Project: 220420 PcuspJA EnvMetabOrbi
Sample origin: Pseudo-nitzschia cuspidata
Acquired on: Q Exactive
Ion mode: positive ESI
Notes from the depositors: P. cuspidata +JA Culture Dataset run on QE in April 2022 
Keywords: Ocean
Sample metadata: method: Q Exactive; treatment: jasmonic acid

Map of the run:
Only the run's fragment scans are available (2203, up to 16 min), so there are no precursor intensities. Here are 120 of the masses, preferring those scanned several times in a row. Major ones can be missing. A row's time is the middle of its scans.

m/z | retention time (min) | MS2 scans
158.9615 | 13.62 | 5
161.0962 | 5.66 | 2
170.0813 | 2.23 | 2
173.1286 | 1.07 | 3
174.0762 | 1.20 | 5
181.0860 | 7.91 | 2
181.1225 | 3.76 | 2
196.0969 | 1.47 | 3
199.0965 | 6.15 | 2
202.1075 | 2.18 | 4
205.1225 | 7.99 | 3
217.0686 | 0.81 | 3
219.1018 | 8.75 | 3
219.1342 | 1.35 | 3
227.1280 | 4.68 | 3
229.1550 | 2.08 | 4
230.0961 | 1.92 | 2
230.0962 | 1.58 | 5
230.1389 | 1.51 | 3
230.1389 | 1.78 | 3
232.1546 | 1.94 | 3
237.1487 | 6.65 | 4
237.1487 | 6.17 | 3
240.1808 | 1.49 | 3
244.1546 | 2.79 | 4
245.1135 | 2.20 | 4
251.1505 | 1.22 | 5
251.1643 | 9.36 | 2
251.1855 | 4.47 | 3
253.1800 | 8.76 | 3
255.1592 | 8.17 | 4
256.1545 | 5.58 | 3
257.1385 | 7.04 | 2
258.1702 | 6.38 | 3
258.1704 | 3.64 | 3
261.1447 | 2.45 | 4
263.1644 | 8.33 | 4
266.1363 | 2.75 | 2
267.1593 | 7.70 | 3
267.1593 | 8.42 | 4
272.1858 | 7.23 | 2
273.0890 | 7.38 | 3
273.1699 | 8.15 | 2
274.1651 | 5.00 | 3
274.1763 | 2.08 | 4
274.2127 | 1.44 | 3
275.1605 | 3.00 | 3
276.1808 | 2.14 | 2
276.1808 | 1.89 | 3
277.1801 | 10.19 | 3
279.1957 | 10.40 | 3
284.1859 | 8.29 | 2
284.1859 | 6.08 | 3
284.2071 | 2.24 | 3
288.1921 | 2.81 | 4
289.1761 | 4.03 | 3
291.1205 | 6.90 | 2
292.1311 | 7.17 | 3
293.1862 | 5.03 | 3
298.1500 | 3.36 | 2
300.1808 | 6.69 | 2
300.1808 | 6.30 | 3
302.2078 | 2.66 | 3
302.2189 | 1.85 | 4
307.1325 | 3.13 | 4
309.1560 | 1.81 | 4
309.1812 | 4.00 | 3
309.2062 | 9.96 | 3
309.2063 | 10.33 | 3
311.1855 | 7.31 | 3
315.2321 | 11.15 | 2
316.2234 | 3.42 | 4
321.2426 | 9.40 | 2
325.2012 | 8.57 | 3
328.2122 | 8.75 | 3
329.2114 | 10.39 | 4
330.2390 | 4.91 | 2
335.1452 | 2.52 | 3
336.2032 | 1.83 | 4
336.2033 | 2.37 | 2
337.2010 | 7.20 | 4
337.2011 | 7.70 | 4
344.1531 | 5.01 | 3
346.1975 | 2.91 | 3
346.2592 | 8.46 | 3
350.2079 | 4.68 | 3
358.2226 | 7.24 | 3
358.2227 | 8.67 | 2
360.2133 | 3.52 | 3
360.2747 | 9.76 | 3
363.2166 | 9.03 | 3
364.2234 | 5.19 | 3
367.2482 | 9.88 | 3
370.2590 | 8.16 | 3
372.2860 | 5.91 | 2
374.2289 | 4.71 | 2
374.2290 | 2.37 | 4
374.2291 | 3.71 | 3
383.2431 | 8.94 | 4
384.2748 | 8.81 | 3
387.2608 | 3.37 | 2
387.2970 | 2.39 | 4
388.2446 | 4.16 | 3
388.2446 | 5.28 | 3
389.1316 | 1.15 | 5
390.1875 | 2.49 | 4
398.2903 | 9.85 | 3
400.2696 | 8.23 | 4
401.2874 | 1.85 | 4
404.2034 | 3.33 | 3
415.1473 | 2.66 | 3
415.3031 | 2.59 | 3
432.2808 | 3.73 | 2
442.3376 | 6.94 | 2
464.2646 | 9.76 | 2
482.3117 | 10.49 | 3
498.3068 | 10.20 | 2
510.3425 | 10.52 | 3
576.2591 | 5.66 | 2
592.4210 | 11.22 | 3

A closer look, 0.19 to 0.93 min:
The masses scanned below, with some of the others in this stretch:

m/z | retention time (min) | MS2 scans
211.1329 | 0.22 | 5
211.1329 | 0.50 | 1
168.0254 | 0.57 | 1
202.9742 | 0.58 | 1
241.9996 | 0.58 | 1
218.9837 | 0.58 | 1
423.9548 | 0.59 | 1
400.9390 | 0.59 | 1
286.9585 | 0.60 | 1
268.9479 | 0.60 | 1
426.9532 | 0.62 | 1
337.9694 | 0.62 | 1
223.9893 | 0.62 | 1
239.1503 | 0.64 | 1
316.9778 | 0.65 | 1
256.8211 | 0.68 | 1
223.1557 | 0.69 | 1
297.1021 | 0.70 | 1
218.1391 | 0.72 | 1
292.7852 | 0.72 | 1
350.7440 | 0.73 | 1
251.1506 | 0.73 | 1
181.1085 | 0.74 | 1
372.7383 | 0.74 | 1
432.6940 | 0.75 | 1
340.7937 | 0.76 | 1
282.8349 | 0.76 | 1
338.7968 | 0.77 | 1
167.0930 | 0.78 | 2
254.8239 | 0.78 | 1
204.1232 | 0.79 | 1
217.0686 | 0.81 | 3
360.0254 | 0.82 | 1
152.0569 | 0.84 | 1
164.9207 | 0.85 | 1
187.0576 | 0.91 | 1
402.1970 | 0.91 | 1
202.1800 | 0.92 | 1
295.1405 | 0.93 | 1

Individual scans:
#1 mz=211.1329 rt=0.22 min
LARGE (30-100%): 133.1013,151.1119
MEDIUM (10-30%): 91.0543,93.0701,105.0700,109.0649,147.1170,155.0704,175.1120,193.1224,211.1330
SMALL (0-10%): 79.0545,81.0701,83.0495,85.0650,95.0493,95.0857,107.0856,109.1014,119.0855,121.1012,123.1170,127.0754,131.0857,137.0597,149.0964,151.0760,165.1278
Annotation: Neutral formula C12H18O3 ([M+H]+); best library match Jasmonic acid, SMILES CCC=CCC1C(=O)CCC1CC(=O)O.

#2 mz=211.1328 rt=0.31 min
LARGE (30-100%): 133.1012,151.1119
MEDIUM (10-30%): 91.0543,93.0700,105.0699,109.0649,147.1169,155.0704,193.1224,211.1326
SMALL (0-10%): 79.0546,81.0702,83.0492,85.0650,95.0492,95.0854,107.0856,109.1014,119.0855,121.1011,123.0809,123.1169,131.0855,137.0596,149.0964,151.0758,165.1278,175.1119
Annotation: Putatively Jasmonic acid (C12H18O3, [M+H]+): CCC=CCC1C(=O)CCC1CC(=O)O

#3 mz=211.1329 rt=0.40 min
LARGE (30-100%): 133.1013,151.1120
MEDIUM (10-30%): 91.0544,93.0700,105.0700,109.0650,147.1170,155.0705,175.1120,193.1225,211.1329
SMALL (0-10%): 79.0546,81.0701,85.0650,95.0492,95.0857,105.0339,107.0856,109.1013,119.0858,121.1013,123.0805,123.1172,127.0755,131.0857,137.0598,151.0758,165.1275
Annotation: Level 2: Jasmonic acid | C12H18O3 | [M+H]+ | CCC=CCC1C(=O)CCC1CC(=O)O Isomers are not excluded.

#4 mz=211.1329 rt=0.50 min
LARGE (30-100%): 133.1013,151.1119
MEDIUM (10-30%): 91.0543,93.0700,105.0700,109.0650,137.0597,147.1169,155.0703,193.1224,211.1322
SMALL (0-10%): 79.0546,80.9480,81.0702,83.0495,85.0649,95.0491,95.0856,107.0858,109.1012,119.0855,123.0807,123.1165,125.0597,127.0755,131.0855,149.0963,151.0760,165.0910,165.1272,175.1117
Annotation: Neutral formula C12H18O3 ([M+H]+); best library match Jasmonic acid, SMILES C1CC(=O)C(CC=CCC)C1CC(=O)O. Stereochemistry is not determined.

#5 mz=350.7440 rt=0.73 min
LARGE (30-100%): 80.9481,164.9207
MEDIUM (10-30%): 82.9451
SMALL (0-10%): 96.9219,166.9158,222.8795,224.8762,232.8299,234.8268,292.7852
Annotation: Likely inorganic or metal-containing ion. Confidence 0.80.

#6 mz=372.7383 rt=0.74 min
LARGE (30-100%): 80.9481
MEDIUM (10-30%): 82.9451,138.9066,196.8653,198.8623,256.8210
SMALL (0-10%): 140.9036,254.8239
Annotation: Likely inorganic or metal-containing ion. Confidence 0.80.

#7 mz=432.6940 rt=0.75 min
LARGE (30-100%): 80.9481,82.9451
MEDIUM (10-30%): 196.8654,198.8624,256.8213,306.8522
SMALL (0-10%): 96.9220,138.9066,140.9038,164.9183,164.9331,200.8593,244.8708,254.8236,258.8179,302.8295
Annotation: Likely inorganic or metal-containing ion. Confidence 0.80.

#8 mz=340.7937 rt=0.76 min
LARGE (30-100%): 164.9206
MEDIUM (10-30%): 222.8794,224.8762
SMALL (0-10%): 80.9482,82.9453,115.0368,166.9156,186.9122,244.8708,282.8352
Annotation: Likely inorganic or metal-containing ion. Confidence 0.80.

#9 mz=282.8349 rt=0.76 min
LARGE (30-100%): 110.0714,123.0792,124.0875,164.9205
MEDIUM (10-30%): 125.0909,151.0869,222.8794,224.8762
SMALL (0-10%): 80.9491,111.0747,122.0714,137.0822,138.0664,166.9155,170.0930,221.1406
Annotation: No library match. Formula: undetermined.

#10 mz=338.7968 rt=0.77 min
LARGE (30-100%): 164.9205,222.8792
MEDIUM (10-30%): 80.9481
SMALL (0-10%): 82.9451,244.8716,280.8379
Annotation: Likely inorganic or metal-containing ion. Confidence 0.80.

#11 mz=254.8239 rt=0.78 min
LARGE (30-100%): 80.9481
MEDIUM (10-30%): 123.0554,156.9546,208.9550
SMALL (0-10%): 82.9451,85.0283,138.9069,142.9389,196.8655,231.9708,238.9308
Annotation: Likely inorganic or metal-containing ion. Confidence 0.80.

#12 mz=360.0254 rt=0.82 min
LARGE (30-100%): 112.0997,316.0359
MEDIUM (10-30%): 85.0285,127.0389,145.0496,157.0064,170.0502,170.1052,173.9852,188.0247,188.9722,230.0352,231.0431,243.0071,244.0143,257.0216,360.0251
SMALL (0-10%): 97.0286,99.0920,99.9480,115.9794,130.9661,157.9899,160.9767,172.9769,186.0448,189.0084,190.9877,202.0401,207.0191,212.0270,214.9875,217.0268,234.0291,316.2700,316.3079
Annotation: Reads as iron adduct ion (FeC11H16N2O8+). Confidence 0.77.

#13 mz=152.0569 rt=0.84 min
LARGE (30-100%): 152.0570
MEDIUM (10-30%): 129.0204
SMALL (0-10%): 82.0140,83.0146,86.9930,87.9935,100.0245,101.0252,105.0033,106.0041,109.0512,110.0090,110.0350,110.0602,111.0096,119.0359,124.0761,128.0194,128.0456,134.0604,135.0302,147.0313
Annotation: Ion formula C5H6N5O+; adduct and structure open.

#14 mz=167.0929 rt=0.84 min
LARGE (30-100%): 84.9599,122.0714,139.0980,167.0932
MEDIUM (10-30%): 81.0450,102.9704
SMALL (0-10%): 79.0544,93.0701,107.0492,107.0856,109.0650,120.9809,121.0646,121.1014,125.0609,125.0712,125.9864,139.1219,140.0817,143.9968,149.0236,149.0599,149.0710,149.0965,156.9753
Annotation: Ion formula probably C7H11N4O+. Confidence 0.84.

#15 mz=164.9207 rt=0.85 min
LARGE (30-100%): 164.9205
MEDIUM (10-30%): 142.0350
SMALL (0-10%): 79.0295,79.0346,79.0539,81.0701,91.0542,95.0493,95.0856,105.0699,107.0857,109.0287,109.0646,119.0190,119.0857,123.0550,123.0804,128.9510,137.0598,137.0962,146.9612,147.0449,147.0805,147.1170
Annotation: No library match. Formula: undetermined.

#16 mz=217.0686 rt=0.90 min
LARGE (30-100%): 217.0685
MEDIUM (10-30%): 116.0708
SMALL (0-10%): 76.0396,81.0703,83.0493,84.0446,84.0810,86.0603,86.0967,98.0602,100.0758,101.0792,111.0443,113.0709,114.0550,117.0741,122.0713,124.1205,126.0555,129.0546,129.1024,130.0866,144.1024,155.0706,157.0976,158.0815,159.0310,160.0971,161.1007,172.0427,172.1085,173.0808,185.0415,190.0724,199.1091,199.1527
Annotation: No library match. Formula: undetermined. By mass alone: 126.0555 C6H8NO2+, 98.0602 C5H8NO+, 86.0603 C4H8NO+, 84.0446 C4H6NO+, 76.0396 C2H6NO2+.

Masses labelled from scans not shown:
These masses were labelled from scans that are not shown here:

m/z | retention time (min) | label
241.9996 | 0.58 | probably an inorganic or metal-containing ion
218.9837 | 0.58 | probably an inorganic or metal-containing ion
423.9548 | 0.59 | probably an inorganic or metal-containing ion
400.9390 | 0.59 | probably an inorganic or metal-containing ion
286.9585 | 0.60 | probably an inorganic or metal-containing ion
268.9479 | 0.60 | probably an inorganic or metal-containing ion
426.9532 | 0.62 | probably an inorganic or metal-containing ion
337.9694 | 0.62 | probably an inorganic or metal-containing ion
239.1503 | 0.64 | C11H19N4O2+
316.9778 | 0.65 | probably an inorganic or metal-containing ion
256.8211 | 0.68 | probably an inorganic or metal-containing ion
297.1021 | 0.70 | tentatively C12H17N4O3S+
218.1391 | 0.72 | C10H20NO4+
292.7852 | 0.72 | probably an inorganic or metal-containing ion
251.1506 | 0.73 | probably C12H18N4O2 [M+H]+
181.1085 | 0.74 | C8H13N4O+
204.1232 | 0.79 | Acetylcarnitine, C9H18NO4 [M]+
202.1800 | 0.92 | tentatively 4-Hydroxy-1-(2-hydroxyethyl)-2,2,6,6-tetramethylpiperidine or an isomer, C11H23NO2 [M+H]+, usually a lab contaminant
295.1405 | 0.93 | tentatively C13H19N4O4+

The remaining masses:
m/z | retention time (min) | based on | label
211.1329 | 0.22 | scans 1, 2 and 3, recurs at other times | putatively Jasmonic acid, C12H18O3 [M+H]+ (perhaps background, or a peak's tail)
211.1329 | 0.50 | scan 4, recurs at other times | putatively Jasmonic acid, C12H18O3 [M+H]+ (perhaps background, or a peak's tail)
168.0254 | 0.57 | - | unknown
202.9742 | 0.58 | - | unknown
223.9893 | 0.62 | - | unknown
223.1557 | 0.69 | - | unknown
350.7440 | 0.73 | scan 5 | probably an inorganic or metal-containing ion
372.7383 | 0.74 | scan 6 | probably an inorganic or metal-containing ion
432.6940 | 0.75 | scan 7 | probably an inorganic or metal-containing ion
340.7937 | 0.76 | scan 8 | probably an inorganic or metal-containing ion
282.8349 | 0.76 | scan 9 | unknown
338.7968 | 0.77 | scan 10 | probably an inorganic or metal-containing ion
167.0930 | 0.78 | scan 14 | tentatively C7H11N4O+
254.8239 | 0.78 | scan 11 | probably an inorganic or metal-containing ion
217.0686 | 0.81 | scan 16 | unknown
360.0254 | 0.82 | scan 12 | probably an iron adduct ion
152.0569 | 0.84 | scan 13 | probably C5H6N5O+
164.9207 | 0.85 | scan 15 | unknown
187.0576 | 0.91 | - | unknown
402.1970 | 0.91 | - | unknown